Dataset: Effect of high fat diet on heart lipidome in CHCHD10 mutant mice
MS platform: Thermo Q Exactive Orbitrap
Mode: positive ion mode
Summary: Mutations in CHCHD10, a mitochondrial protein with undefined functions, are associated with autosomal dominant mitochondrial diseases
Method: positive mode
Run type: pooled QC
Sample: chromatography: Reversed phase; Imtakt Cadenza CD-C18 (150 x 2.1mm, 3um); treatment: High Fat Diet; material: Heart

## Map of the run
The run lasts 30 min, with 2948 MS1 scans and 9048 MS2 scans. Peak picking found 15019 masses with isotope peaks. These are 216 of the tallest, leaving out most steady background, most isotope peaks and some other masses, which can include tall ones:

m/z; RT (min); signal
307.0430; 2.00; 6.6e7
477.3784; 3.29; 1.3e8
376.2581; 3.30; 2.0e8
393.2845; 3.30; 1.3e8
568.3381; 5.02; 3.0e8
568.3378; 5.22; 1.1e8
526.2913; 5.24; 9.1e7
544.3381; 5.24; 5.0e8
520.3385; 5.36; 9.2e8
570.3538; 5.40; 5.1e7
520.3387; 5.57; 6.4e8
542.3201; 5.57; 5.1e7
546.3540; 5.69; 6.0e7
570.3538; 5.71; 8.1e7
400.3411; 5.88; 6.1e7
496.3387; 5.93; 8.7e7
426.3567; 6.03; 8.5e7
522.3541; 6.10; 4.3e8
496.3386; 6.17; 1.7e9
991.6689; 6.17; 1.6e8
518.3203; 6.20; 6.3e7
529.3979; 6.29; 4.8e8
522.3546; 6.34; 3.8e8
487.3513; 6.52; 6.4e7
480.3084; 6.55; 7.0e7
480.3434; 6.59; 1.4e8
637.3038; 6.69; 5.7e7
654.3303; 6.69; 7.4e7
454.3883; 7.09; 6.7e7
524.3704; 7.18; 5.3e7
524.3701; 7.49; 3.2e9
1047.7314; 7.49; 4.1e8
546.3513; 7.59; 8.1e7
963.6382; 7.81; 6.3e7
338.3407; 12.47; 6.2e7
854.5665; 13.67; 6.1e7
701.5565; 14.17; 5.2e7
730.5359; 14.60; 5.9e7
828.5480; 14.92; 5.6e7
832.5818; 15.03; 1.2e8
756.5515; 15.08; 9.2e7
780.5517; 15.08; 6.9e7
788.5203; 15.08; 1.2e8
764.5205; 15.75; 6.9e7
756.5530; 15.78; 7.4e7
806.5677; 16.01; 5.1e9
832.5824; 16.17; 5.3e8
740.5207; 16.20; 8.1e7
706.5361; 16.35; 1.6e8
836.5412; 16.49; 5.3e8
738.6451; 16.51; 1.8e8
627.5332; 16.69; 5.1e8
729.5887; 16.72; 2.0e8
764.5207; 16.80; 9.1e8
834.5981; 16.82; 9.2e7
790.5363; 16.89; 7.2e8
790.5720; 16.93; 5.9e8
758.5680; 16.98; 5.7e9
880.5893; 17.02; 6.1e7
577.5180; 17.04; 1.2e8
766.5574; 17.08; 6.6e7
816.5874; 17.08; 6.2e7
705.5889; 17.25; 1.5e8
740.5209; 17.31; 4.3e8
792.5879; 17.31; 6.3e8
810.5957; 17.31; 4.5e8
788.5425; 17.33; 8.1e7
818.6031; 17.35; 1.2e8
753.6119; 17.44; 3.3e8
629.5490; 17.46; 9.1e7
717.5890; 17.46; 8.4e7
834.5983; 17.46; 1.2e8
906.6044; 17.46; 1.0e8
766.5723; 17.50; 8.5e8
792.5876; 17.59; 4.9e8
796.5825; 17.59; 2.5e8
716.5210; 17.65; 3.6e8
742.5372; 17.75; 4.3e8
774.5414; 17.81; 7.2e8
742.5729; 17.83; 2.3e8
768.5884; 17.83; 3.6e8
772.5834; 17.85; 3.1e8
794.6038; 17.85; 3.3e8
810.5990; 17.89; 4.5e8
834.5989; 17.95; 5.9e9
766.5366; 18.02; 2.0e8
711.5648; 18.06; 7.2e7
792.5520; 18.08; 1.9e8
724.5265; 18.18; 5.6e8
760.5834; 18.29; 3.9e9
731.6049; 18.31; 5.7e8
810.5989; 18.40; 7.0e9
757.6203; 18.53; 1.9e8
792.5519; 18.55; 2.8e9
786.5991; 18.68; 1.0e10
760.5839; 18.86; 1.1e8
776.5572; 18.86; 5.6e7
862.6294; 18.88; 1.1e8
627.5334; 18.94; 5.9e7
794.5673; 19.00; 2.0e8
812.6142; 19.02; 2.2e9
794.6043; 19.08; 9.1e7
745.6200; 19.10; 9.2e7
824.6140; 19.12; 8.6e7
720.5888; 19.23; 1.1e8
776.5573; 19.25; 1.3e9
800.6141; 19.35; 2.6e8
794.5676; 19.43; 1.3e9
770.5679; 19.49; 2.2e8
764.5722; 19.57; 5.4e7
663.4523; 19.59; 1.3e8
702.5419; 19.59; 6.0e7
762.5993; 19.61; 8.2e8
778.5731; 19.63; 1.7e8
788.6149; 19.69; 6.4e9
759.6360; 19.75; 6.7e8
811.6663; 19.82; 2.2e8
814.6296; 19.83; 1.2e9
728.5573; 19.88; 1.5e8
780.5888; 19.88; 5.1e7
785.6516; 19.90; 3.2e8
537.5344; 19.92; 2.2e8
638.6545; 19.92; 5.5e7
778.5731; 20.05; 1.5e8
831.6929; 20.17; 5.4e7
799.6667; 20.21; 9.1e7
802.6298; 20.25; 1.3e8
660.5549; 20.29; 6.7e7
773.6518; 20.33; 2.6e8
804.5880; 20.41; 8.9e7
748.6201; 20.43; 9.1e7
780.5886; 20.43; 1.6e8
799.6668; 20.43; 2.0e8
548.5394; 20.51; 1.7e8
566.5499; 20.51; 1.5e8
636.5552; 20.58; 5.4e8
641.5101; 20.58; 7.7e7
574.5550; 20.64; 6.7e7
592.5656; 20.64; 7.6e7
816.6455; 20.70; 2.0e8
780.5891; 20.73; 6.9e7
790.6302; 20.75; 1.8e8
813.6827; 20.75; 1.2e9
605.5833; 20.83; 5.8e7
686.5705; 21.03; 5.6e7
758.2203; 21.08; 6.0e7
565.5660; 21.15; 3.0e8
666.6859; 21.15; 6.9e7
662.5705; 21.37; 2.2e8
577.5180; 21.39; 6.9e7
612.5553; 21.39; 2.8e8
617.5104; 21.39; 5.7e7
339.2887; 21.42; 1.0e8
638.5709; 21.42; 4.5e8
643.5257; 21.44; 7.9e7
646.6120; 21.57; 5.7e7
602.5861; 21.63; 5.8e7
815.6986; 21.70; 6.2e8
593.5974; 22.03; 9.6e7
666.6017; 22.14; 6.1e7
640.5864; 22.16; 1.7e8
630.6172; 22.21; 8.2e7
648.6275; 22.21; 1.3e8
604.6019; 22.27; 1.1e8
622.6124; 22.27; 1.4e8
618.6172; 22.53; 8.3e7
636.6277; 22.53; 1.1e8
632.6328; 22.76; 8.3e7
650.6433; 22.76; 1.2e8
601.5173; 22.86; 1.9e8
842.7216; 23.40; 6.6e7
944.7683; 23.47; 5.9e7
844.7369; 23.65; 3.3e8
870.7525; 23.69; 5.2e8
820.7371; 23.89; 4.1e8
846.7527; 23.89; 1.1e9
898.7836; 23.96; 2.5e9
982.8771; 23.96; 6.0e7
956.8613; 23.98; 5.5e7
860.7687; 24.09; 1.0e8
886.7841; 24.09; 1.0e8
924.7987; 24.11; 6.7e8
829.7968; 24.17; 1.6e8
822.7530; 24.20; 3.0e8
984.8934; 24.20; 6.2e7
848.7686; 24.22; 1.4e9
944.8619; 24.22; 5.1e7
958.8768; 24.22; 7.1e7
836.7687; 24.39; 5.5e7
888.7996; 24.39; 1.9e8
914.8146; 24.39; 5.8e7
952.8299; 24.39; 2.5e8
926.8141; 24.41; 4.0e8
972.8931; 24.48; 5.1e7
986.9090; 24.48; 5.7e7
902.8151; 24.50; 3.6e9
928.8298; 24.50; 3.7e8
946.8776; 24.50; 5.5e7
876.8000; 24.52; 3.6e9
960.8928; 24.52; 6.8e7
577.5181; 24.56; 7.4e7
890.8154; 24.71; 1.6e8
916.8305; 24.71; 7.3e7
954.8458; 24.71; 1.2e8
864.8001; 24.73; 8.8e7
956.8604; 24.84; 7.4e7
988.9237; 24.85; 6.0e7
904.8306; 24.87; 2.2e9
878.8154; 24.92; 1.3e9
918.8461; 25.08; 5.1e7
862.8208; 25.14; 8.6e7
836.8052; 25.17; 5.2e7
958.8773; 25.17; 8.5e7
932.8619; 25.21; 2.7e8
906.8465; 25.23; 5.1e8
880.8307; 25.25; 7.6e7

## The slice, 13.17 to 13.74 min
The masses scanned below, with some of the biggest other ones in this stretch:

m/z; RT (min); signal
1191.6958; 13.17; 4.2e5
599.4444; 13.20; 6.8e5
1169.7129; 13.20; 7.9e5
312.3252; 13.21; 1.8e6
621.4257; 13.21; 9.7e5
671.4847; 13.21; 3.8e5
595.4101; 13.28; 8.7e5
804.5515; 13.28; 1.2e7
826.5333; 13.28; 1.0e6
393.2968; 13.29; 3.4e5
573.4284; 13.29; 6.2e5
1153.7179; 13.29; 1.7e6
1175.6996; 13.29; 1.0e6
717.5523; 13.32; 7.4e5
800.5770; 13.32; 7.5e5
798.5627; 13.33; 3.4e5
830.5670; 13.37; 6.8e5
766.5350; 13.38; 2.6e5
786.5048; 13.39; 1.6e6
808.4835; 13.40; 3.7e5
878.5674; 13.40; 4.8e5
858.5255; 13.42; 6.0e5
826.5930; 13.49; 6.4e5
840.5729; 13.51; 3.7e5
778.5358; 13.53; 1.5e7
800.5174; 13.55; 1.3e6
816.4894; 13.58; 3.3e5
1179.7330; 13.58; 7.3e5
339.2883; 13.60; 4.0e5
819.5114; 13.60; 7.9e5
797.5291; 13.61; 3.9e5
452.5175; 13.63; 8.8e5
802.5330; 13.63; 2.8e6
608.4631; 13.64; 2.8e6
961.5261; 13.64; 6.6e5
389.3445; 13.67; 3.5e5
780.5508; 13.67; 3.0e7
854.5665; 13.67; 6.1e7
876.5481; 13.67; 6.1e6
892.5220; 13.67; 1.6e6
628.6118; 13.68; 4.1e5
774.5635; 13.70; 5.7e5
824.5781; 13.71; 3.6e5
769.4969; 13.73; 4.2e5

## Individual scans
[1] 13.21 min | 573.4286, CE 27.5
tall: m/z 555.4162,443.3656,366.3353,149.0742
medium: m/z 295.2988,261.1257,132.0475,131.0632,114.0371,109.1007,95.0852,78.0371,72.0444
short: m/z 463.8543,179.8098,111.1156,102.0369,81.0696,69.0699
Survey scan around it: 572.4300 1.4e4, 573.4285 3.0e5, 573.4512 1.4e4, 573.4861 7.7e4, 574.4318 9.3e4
Peaks explained: 366.3353 C23H44NO2+, 149.0742 C5H13N2OS+. Ion C31H61N2O5S+, likely [M+H]+ of C31H60N2O5S; structure open. Class: Fatty Acyls.
Possible structures for C31H60N2O5S [M+H]+ (probability): 21% CCCCCCCCCCCCCCCCCCCC(=O)SCCNC(=O)CCNC(=O)C(O)C(C)(C)CO (in silico) | 79% none of these

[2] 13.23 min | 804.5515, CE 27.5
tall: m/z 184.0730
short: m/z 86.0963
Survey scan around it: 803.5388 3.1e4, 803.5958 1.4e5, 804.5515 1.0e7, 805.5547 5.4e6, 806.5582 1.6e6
Lipid PC 38:7 (C46H78NO8P, [M+H]+); chains and positions are not fixed.

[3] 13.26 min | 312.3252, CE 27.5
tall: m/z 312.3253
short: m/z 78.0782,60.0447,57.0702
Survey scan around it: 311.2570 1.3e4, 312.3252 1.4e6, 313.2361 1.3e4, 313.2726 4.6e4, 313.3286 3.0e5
The ion is C20H42NO+.
Possible structures for C20H41NO [M+H]+ (probability): 12% N-octadecylacetamide, CCCCCCCCCCCCCCCCCCNC(C)=O | 4% 2-octadecan-2-yloxazetidine, CCCCCCCCCCCCCCCCC(C)N1CCO1 | 84% none of these

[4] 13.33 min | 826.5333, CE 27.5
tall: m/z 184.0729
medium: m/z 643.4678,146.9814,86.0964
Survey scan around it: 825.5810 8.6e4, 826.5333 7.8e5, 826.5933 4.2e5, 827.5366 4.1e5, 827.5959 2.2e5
The ion is C46H78NNaO8P+. Another ion of the same compound would help confirm this.

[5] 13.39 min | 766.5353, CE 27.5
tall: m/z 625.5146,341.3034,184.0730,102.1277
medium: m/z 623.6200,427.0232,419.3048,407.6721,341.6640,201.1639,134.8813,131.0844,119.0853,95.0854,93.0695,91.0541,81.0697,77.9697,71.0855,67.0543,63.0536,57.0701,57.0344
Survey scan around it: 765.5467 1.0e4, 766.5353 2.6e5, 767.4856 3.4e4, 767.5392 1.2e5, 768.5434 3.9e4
The ion is C43H77NO8P+.

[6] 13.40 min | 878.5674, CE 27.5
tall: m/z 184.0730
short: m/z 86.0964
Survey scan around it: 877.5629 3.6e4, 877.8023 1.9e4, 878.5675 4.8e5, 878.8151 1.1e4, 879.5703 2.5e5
Likely the lipid PC 44:11;O (C52H82NO9P, [M+H-H2O]+).

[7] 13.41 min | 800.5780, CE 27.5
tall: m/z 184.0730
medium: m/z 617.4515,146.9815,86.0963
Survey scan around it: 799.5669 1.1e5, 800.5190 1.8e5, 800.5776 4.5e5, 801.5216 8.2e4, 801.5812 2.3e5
Ion C44H83NO9P+, likely [M+H]+ of C44H82NO9P; structure open.

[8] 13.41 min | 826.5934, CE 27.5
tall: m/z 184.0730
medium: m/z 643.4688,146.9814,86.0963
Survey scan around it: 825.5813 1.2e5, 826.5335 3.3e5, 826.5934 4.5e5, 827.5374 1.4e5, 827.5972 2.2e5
Likely the lipid PC 38:4;O (C46H84NO9P, [M+H]+).

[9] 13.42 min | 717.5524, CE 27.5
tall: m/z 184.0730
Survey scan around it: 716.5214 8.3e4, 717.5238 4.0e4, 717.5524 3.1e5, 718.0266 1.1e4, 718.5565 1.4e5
Ion C39H78N2O7P+, likely [M+H]+ of C39H77N2O7P; structure open.

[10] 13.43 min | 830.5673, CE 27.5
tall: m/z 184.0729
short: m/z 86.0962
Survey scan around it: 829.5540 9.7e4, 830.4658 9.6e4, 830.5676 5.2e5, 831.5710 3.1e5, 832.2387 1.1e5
The ion is C48H81NO8P+. Class: Glycerophospholipids.

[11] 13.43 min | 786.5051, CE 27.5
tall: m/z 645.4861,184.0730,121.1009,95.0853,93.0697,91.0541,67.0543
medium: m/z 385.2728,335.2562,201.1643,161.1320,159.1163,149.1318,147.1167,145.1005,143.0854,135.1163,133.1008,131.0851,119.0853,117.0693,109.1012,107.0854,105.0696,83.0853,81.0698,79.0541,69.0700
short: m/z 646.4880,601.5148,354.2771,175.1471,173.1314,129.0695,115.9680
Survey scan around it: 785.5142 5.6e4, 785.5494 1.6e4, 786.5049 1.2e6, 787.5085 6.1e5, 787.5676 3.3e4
The ion is C45H73NO8P+.

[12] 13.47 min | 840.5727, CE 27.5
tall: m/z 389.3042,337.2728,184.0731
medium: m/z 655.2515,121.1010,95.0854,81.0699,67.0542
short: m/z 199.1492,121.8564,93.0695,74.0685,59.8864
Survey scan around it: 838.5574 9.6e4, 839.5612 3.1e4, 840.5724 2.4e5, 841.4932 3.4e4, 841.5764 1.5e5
Assigned product ions: 389.3042 C25H41O3+, 337.2728 C21H37O3+, 121.1010 C9H13+, 95.0854 C7H11+, 81.0699 C6H9+, 67.0542 C5H7+. Ion C46H83NO10P+, likely [M+H]+ of C46H82NO10P; structure open.

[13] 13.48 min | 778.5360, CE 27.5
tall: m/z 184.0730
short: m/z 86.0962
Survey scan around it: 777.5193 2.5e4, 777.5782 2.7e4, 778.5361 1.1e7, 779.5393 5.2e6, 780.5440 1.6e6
Ion C44H77NO8P+, likely [M+H]+ of C44H76NO8P; structure open.

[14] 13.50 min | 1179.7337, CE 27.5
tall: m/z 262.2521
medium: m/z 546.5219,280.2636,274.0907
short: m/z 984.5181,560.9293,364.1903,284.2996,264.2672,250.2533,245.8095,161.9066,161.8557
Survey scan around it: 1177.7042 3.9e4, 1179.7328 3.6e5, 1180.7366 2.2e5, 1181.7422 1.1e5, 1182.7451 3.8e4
Peaks explained: 280.2636 C18H34NO+, 274.0907 C11H16NO7+, 262.2521 C18H32N+, 250.2533 C17H32N+. Tentatively GM3 d20:1/16:1, CCCCCCCCCC=CCCCCC(=O)NC(COC1OC(CO)C(OC2OC(CO)C(O)C(OC3(C(=O)O)CC(O)C(NC(C)=O)C(C(O)C(O)CO)O3)C2O)C(O)C1O)C(O)C=CCCCCCCCCCCCCCCC or a related isomer (C59H106N2O21, [M+H]+).

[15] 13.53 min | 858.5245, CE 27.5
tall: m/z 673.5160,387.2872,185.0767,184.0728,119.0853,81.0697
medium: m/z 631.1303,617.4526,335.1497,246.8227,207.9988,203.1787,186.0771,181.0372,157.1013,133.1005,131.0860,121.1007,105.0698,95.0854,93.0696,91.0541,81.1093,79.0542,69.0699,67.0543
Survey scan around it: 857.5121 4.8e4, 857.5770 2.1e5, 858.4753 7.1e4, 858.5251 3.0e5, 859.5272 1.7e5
Fragment formulas: 617.4526 C34H66O7P+, 119.0853 C9H11+, 95.0854 C7H11+, 93.0696 C7H9+, 81.0697 C6H9+, 67.0543 C5H7+. [M+H]+ of PS 42:9, C48H76NO10P (rule-based lipid annotation).

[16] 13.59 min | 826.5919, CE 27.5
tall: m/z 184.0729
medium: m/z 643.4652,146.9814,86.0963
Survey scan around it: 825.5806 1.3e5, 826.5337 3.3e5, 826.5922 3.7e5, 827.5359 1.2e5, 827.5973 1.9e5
Likely the lipid PC 38:4;O (C46H84NO9P, [M+H]+). A better scan would help confirm this.

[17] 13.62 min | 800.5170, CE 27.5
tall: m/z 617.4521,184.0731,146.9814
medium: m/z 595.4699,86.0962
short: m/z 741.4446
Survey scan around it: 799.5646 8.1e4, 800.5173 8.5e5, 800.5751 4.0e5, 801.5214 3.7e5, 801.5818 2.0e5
Elutes with scan 13, and the two masses fit one molecule, C44H76NO8P, as [M+H]+ there and [M+Na]+ here. So this ion is probably C44H76NNaO8P+.

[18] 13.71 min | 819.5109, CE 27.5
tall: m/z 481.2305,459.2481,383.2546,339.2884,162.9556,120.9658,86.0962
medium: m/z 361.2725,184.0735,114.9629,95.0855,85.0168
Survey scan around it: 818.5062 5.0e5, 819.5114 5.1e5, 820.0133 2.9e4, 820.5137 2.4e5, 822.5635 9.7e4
Low-mass fragments fit 95.0855 C7H11+, 86.0962 C5H12N+.

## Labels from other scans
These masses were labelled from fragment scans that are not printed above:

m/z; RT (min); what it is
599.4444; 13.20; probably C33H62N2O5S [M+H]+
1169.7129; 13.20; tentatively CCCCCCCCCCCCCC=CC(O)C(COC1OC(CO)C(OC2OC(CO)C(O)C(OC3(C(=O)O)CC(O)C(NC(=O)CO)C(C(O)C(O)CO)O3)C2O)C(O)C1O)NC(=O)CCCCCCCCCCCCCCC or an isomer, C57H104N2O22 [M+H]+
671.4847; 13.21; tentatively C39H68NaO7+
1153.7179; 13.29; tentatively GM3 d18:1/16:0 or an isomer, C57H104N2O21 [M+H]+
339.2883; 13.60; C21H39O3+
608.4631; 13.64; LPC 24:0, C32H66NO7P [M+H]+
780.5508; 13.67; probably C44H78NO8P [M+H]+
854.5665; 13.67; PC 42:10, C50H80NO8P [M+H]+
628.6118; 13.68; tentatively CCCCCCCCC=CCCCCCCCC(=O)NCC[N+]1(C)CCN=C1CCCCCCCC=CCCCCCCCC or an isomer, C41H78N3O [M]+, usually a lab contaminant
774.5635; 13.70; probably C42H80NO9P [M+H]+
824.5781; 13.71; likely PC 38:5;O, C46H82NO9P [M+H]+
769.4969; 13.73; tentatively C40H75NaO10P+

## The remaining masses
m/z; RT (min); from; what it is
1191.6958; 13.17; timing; probably [M+Na]+ of the molecule that gives 1169.7129 (C57H104N2O22)
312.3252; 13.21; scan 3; C20H42NO+
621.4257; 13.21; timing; probably [M+Na]+ of the molecule that gives 599.4444 (C33H62N2O5S)
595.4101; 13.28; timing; probably [M+Na]+ of the molecule that gives 573.4284 (C31H60N2O5S)
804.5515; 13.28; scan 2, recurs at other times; PC 38:7, C46H78NO8P [M+H]+ (perhaps background, or a peak's tail)
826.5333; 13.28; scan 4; probably C46H78NNaO8P+
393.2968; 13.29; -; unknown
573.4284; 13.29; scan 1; probably C31H60N2O5S [M+H]+
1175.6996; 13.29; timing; probably [M+Na]+ of the molecule that gives 1153.7179 (tentatively GM3 d18:1/16:0 or an isomer)
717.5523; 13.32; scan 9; probably C39H77N2O7P [M+H]+
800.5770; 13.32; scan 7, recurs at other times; probably C44H82NO9P [M+H]+ (perhaps background, or a peak's tail)
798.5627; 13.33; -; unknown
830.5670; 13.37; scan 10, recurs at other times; C48H81NO8P+ (perhaps background, or a peak's tail)
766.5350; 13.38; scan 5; C43H77NO8P+
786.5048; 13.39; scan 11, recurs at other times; C45H73NO8P+ (perhaps background, or a peak's tail)
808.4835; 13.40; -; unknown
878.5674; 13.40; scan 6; likely PC 44:11;O, C52H82NO9P [M+H-H2O]+
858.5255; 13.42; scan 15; PS 42:9, C48H76NO10P [M+H]+
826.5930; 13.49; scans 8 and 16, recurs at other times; likely PC 38:4;O, C46H84NO9P [M+H]+ (perhaps background, or a peak's tail)
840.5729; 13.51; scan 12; probably C46H82NO10P [M+H]+
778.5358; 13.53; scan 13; probably C44H76NO8P [M+H]+
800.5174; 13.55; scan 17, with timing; probably [M+Na]+ of the molecule that gives 778.5358 (C44H76NO8P)
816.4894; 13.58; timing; probably [M+K]+ of the molecule that gives 778.5358 (C44H76NO8P)
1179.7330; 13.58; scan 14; tentatively GM3 d20:1/16:1 or an isomer, C59H106N2O21 [M+H]+
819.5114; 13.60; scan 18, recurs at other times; unknown (perhaps background, or a peak's tail)
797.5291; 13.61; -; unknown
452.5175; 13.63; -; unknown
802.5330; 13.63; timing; probably [M+Na]+ of the molecule that gives 780.5508 (C44H78NO8P)
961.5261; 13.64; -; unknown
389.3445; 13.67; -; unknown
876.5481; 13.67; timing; probably [M+Na]+ of the molecule that gives 854.5665 (PC 42:10)
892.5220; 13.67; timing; probably [M+K]+ of the molecule that gives 854.5665 (PC 42:10)

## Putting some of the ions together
- At 13.20 min, 2 masses probably come from one molecule, tentatively CCCCCCCCCCCCCC=CC(O)C(COC1OC(CO)C(OC2OC(CO)C(O)C(OC3(C(=O)O)CC(O)C(NC(=O)CO)C(C(O)C(O)CO)O3)C2O)C(O)C1O)NC(=O)CCCCCCCCCCCCCCC or an isomer (C57H104N2O22): 1169.7129 [M+H]+ and 1191.6958 [M+Na]+.
- At 13.20 min, 2 masses probably come from one molecule, C33H62N2O5S: 599.4444 [M+H]+ and 621.4257 [M+Na]+.
- At 13.29 min, 2 masses probably come from one molecule, tentatively GM3 d18:1/16:0 or an isomer (C57H104N2O21): 1153.7179 [M+H]+ and 1175.6996 [M+Na]+.
- At 13.29 min, 2 masses probably come from one molecule, C31H60N2O5S: 573.4284 [M+H]+ and 595.4101 [M+Na]+.
- At 13.53 min, 3 masses probably come from one molecule, C44H76NO8P: 778.5358 [M+H]+, 800.5174 [M+Na]+ and 816.4894 [M+K]+.
- At 13.67 min, 3 masses probably come from one molecule, PC 42:10 (C50H80NO8P): 854.5665 [M+H]+, 876.5481 [M+Na]+ and 892.5220 [M+K]+.
- At 13.67 min, 2 masses probably come from one molecule, C44H78NO8P: 780.5508 [M+H]+ and 802.5330 [M+Na]+.